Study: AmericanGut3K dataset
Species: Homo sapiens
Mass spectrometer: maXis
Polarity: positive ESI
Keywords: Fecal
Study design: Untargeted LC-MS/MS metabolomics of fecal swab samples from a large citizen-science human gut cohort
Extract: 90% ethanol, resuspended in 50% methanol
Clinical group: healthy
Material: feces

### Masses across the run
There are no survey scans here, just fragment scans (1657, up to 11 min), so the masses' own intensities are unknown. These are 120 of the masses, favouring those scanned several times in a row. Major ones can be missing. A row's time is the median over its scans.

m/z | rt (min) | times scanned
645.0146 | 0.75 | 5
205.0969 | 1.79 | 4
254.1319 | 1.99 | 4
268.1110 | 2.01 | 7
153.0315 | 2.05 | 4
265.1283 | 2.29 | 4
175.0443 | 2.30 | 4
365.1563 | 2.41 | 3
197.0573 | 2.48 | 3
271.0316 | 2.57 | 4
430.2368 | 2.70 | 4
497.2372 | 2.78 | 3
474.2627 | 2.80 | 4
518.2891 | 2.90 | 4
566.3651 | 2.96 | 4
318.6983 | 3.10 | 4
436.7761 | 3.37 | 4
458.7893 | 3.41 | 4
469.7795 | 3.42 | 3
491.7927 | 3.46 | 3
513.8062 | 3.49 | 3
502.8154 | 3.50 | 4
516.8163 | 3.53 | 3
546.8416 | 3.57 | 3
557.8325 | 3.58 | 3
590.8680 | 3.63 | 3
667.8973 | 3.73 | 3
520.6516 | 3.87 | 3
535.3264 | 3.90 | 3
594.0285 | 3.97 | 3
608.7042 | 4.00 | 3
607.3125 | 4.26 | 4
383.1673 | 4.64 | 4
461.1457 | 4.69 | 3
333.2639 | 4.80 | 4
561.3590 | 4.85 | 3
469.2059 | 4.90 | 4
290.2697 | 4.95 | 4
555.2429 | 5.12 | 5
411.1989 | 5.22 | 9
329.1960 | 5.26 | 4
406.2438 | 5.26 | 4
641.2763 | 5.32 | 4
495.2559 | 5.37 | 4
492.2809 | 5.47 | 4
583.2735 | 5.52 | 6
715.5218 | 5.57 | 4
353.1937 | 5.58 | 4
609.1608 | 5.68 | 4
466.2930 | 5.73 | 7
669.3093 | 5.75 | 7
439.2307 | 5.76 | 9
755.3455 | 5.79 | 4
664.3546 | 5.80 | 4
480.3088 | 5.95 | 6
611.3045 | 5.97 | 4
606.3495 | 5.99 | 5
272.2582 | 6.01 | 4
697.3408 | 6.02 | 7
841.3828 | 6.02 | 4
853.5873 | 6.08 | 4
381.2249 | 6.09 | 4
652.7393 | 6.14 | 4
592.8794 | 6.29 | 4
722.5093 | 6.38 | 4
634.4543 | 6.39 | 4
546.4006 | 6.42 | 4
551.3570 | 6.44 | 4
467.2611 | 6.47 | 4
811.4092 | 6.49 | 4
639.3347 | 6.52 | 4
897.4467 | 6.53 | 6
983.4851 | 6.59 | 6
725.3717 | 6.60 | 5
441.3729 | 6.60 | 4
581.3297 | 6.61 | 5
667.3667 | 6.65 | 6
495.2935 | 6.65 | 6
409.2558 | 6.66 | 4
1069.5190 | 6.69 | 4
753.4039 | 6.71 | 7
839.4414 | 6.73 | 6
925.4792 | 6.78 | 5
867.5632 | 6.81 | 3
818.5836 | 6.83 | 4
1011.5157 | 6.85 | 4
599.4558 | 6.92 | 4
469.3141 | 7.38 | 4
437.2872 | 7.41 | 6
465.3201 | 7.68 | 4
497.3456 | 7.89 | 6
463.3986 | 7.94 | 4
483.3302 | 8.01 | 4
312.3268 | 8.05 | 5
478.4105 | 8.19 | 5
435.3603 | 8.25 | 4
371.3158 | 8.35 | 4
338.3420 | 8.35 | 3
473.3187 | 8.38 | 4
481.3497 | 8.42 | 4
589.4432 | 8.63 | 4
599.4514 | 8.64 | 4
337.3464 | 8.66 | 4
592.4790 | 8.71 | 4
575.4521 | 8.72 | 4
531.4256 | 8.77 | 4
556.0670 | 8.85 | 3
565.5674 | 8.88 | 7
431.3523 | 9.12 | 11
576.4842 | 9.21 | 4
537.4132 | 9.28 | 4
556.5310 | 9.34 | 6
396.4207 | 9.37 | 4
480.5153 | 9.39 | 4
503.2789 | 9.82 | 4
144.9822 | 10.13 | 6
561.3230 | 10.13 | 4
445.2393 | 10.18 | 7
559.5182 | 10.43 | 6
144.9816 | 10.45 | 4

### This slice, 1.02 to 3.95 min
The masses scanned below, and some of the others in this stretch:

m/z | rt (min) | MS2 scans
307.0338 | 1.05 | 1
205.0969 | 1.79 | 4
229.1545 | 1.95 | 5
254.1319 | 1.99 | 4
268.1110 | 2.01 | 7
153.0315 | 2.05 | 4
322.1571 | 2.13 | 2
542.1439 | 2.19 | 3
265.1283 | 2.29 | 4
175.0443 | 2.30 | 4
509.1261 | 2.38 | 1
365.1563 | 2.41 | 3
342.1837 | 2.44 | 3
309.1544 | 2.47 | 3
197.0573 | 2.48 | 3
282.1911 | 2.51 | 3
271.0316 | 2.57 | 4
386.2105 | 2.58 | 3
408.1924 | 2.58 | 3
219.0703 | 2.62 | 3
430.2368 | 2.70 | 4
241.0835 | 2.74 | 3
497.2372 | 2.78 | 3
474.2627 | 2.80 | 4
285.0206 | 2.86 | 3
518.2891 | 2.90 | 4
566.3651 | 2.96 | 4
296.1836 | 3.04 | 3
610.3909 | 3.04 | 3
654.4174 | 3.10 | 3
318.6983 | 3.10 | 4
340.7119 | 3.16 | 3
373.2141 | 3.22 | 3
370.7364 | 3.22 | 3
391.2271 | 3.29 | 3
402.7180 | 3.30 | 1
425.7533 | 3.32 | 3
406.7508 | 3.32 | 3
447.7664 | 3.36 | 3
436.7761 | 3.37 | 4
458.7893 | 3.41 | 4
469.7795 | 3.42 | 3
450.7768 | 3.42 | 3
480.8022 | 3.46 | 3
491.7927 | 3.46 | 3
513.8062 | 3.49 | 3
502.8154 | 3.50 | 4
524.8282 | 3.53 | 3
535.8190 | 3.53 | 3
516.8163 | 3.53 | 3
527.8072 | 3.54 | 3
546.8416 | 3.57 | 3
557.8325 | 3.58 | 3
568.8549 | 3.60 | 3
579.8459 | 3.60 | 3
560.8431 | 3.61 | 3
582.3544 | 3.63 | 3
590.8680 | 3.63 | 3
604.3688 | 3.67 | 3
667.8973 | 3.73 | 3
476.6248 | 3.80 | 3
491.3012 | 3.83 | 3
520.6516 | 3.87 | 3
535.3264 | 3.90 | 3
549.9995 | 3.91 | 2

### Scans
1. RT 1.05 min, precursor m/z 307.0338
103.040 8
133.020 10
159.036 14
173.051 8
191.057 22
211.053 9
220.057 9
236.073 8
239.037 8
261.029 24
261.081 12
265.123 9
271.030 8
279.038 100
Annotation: Losses from the precursor: CO to 279.038, CH2O2 to 261.029. Candidate ion formulas, none certain: C11H16ClN2O2S2+ 0.14. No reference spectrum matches.

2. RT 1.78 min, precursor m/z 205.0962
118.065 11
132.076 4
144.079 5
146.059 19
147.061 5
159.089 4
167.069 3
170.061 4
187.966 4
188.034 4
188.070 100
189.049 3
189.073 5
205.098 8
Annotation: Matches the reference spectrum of Tryptophan. Formula C11H12N2O2, ion [M+H]+, structure NC(Cc1c[nH]c2ccccc12)C(=O)O. Could also be O=C(O)CNCc1c[nH]c2ccccc12.
Peaks:
  205.098 C11H13N2O2+ precursor
  188.070 C11H10NO2+
  146.059 C9H8NO+
  118.065 C8H8N+

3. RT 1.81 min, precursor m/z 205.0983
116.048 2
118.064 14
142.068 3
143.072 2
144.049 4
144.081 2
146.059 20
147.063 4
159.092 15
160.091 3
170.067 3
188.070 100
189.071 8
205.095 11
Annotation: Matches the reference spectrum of Tryptophan. Formula C11H12N2O2, ion [M+H]+, structure NC(Cc1c[nH]c2ccccc12)C(=O)O. Alternative with the same formula: O=C(O)CNCc1c[nH]c2ccccc12.
Peaks:
  205.095 C11H13N2O2+ precursor
  188.070 C11H10NO2+
  159.092 C10H11N2+
  146.059 C9H8NO+
  144.081 C10H10N+
  118.064 C8H8N+

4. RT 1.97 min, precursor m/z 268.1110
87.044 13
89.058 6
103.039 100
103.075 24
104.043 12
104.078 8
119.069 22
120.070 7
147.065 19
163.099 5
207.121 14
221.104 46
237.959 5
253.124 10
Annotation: By mass alone: 87.044 C4H7O2+. No formula scored well. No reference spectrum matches.

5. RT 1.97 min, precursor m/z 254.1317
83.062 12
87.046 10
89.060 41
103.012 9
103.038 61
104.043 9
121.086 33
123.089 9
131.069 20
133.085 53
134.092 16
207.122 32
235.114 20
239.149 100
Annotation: By mass alone: 103.038 C4H7O3+. No formula scored well. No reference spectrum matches.

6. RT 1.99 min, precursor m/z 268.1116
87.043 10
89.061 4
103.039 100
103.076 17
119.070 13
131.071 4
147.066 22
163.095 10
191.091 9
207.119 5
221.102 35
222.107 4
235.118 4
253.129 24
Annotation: By mass alone: 103.076 C5H11O2+, 87.043 C4H7O2+. No formula scored well. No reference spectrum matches.

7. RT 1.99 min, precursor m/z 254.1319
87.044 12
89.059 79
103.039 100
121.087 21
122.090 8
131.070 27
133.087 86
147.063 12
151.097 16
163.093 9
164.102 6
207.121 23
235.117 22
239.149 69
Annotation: By mass alone: 89.059 C4H9O2+. Often a marker: 89.059 (polyethylene glycol unit); isomers are possible. No formula scored well. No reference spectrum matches.

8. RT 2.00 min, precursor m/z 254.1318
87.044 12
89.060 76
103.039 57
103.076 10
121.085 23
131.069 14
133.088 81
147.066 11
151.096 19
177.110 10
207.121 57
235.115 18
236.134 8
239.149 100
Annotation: No formula scored well. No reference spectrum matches.

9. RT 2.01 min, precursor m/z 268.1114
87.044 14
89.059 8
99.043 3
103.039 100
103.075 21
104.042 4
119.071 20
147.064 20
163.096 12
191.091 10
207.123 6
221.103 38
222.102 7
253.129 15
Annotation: By mass alone: 89.059 C4H9O2+, 87.044 C4H7O2+. No formula scored well. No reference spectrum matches.

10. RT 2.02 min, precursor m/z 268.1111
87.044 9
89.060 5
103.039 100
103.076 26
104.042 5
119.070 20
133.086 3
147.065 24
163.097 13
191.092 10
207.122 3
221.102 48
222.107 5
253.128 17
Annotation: By mass alone: 103.076 C5H11O2+, 89.060 C4H9O2+, 87.044 C4H7O2+. No formula scored well. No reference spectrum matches.

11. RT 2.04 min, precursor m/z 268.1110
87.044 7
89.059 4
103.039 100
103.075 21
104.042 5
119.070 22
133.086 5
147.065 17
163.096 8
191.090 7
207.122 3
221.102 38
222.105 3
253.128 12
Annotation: By mass alone: 87.044 C4H7O2+. No formula scored well. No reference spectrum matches.

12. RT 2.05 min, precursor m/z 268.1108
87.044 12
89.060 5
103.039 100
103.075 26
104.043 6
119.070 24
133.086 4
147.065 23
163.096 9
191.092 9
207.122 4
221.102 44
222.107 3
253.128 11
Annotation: By mass alone: 87.044 C4H7O2+. No formula scored well. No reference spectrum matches.

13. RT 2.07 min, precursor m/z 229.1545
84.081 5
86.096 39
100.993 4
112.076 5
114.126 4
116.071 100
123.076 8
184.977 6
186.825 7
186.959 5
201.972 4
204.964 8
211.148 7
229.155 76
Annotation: Likely formula C11H20N2O3 ([M+H]+, ion C11H21N2O3+). Estimated probability 0.96. Class: Carboxylic acids and derivatives.
Candidates for C11H20N2O3 [M+H]+, with the chance of each:
  0.18 H-Ile-Pro-OH, CCC(C)C(N)C(=O)N1CCCC1C(=O)O
  0.14 Leucylproline, CC(C)CC(N)C(=O)N1CCCC1C(=O)O
  0.68 none of these
Peaks:
  229.155 C11H21N2O3+ precursor
  123.076 C3H11N2O3+
  116.071 C5H10NO2+
  112.076 C6H10NO+
  86.096 C5H12N+
  84.081 C5H10N+

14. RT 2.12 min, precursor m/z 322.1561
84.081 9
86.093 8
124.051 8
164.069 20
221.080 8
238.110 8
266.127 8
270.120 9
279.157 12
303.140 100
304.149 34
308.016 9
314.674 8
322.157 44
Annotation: Tentative composition C19H20N3O2+. This scan alone may not settle the call.

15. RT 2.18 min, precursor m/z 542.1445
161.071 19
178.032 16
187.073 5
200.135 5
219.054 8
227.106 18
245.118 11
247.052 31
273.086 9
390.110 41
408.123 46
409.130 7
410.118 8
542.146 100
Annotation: No formula scored well. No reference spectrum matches.

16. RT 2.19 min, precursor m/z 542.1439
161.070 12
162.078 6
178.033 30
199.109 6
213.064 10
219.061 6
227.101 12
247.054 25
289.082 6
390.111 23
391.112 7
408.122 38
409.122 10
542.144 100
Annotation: No formula scored well. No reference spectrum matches.

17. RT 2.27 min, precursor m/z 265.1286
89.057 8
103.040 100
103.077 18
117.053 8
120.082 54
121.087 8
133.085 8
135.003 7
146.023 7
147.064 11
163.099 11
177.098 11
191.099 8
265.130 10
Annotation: Losses from the precursor: C6H10O5 to 103.077. No formula scored well. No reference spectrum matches.

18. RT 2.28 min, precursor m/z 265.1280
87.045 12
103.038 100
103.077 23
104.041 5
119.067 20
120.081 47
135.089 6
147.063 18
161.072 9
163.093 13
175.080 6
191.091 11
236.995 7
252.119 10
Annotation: By mass alone: 120.081 C8H10N+, 103.038 C4H7O3+. Often a marker: 120.081 (phenylalanine immonium); isomers are possible. No formula scored well. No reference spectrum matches.

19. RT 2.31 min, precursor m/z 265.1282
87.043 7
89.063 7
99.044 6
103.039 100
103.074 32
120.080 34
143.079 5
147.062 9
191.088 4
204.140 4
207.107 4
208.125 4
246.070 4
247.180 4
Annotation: Losses from the precursor: C6H10O5 to 103.074. By mass alone: 120.080 C8H10N+, 103.039 C4H7O3+, 87.043 C4H7O2+. Often a marker: 120.080 (phenylalanine immonium); isomers are possible. No formula scored well. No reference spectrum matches.

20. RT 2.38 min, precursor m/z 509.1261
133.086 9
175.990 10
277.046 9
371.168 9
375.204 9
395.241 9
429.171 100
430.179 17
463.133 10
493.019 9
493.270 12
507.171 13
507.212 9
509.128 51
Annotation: No formula scored well. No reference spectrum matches.

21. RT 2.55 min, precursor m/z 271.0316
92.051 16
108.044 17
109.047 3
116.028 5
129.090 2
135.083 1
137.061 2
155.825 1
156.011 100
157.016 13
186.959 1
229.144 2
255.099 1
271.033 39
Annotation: sulfamethizole, C9H10N4O2S2, [M+H]+, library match (level 2). SMILES Cc1nnc(NS(=O)(=O)c2ccc(N)cc2)s1.
Peaks:
  271.033 C9H11N4O2S2+ precursor
  156.011 C6H6NO2S+ (piece *S(=O)(=O)c1ccc(N)cc1)
  116.028 C3H6N3S+
  108.044 C6H6NO+

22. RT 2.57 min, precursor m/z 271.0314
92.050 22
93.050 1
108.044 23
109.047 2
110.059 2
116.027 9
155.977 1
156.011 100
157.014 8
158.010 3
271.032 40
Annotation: [M+H]+ of sulfamethizole (C9H10N4O2S2); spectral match. Cc1nnc(NS(=O)(=O)c2ccc(N)cc2)s1.
Peaks:
  271.032 C9H11N4O2S2+ precursor
  158.010 C6H8NS2+
  156.011 C6H6NO2S+ (piece *S(=O)(=O)c1ccc(N)cc1)
  116.027 C3H6N3S+
  108.044 C6H6NO+
  92.050 C6H6N+ (piece *c1ccc(N)cc1)

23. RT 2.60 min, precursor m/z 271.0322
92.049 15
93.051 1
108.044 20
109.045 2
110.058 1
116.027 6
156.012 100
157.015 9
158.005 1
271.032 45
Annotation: Level 2: sulfamethizole | C9H10N4O2S2 | [M+H]+ | Cc1nnc(NS(=O)(=O)c2ccc(N)cc2)s1.
Peaks:
  271.032 C9H11N4O2S2+ precursor
  156.012 C6H6NO2S+ (piece *S(=O)(=O)c1ccc(N)cc1)
  116.027 C3H6N3S+
  108.044 C6H6NO+
  92.049 C6H6N+ (piece *c1ccc(N)cc1)

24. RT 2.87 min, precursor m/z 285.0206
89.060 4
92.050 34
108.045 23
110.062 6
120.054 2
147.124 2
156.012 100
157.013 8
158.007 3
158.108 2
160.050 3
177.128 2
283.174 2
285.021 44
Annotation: C10H9ClN4O2S, [M+H]+: Sulfachloropyridazine or an isomer (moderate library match). Nc1ccc(S(=O)(=O)Nc2ccc(Cl)nn2)cc1 Could also be Sulfaclozine (Nc1ccc(S(=O)(=O)Nc2cncc(Cl)n2)cc1).
Peaks:
  285.021 C10H10ClN4O2S+ precursor
  156.012 C6H6NO2S+
  120.054 C6H6N3+
  108.045 C6H6NO+
  92.050 C6H6N+

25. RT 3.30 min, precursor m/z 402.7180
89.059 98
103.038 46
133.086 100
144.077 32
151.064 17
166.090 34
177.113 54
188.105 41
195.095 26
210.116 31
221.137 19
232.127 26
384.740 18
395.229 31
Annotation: By mass alone: 103.038 C4H7O3+, 89.059 C4H9O2+. Often a marker: 89.059 (polyethylene glycol unit); isomers are possible. No formula scored well. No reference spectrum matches.

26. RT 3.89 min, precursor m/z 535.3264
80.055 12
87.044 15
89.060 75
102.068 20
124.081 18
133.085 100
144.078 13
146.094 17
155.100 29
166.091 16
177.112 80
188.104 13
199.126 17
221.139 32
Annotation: Tentative composition C30H47O8+. This scan alone may not settle the call. Estimated probability 0.79.
Peaks:
  87.044 C4H7O2+

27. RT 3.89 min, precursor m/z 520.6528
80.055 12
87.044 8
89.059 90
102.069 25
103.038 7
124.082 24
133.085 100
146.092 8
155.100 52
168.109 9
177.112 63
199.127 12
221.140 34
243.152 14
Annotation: By mass alone: 103.038 C4H7O3+, 89.059 C4H9O2+, 87.044 C4H7O2+. Often a marker: 89.059 (polyethylene glycol unit); isomers are possible. No formula scored well. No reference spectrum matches.

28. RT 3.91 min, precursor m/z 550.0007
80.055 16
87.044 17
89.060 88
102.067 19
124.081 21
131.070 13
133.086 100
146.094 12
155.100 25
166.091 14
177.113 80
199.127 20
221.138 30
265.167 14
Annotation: By mass alone: 89.060 C4H9O2+, 87.044 C4H7O2+. Often a marker: 89.060 (polyethylene glycol unit); isomers are possible. No formula scored well. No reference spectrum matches.

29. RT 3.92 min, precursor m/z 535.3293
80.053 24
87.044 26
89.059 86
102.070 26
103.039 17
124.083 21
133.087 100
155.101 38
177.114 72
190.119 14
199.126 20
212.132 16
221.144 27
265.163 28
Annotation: By mass alone: 103.039 C4H7O3+, 89.059 C4H9O2+, 87.044 C4H7O2+. Often a marker: 89.059 (polyethylene glycol unit); isomers are possible. No formula scored well. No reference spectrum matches.

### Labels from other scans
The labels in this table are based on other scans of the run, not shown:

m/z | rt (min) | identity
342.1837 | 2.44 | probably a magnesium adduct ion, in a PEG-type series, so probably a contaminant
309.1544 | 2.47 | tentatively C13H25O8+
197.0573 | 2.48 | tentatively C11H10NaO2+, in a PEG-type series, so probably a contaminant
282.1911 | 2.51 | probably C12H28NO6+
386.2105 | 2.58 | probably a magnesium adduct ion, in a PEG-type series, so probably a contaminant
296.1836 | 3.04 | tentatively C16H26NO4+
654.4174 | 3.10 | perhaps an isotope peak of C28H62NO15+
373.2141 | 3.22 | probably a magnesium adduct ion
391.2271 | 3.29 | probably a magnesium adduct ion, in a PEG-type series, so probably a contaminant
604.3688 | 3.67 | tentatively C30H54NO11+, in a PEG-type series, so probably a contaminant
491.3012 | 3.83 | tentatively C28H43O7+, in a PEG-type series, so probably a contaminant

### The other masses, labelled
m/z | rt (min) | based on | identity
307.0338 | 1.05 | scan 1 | unknown
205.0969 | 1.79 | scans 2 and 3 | putatively Tryptophan or an isomer, C11H12N2O2 [M+H]+
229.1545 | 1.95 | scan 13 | probably C11H20N2O3 [M+H]+
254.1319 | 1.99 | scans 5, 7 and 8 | unknown
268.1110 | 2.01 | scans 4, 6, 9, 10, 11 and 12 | unknown
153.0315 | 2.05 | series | likely an ethoxylated polymer, one of a series 44.026 Da apart in neutral mass
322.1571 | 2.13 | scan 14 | tentatively C19H20N3O2+
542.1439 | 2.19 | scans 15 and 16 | unknown
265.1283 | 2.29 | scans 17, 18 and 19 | unknown
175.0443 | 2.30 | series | likely an ethoxylated polymer, one of a series 44.026 Da apart in neutral mass
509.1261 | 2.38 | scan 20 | unknown
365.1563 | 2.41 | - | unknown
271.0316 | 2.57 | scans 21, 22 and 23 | putatively sulfamethizole, C9H10N4O2S2 [M+H]+, often an added standard
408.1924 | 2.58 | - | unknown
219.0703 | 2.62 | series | likely an ethoxylated polymer, one of a series 44.026 Da apart in neutral mass
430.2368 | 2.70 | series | likely an ethoxylated polymer, one of a series 44.026 Da apart in neutral mass
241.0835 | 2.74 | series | likely an ethoxylated polymer, one of a series 44.026 Da apart in neutral mass
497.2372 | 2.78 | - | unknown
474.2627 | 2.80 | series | likely an ethoxylated polymer, one of a series 44.026 Da apart in neutral mass
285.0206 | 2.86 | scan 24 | tentatively Sulfachloropyridazine or an isomer, C10H9ClN4O2S [M+H]+, often an added standard
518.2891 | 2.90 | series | likely an ethoxylated polymer, one of a series 44.026 Da apart in neutral mass
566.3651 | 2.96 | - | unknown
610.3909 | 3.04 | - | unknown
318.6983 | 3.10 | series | likely an ethoxylated polymer, one of a series 44.026 Da apart in neutral mass
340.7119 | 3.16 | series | likely an ethoxylated polymer, one of a series 44.026 Da apart in neutral mass
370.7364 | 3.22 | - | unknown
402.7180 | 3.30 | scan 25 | unknown
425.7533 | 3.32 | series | likely an ethoxylated polymer, one of a series 44.026 Da apart in neutral mass
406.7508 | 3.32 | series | likely an ethoxylated polymer, one of a series 44.026 Da apart in neutral mass
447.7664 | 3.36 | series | likely an ethoxylated polymer, one of a series 44.026 Da apart in neutral mass
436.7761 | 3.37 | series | likely an ethoxylated polymer, one of a series 44.026 Da apart in neutral mass
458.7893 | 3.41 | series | likely an ethoxylated polymer, one of a series 44.026 Da apart in neutral mass
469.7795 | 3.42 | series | likely an ethoxylated polymer, one of a series 44.026 Da apart in neutral mass
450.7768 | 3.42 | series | likely an ethoxylated polymer, one of a series 44.026 Da apart in neutral mass
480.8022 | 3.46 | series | likely an ethoxylated polymer, one of a series 44.026 Da apart in neutral mass
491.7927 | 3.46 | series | likely an ethoxylated polymer, one of a series 44.026 Da apart in neutral mass
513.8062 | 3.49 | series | likely an ethoxylated polymer, one of a series 44.026 Da apart in neutral mass
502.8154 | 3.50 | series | likely an ethoxylated polymer, one of a series 44.026 Da apart in neutral mass
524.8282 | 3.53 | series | likely an ethoxylated polymer, one of a series 44.026 Da apart in neutral mass
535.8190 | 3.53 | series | likely an ethoxylated polymer, one of a series 44.026 Da apart in neutral mass
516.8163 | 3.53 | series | likely an ethoxylated polymer, one of a series 44.026 Da apart in neutral mass
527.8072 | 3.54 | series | likely an ethoxylated polymer, one of a series 44.026 Da apart in neutral mass
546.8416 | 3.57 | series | likely an ethoxylated polymer, one of a series 44.026 Da apart in neutral mass
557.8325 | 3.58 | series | likely an ethoxylated polymer, one of a series 44.026 Da apart in neutral mass
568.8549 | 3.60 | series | likely an ethoxylated polymer, one of a series 44.026 Da apart in neutral mass
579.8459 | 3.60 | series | likely an ethoxylated polymer, one of a series 44.026 Da apart in neutral mass
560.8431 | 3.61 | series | likely an ethoxylated polymer, one of a series 44.026 Da apart in neutral mass
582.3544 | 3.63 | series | likely an ethoxylated polymer, one of a series 44.026 Da apart in neutral mass
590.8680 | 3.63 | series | likely an ethoxylated polymer, one of a series 44.026 Da apart in neutral mass
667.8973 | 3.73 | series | likely an ethoxylated polymer, one of a series 44.026 Da apart in neutral mass
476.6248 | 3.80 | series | likely an ethoxylated polymer, one of a series 44.026 Da apart in neutral mass
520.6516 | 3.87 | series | likely an ethoxylated polymer, one of a series 44.026 Da apart in neutral mass
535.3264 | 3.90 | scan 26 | tentatively C30H47O8+, in a PEG-type series, so probably a contaminant
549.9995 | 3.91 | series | likely an ethoxylated polymer, one of a series 44.026 Da apart in neutral mass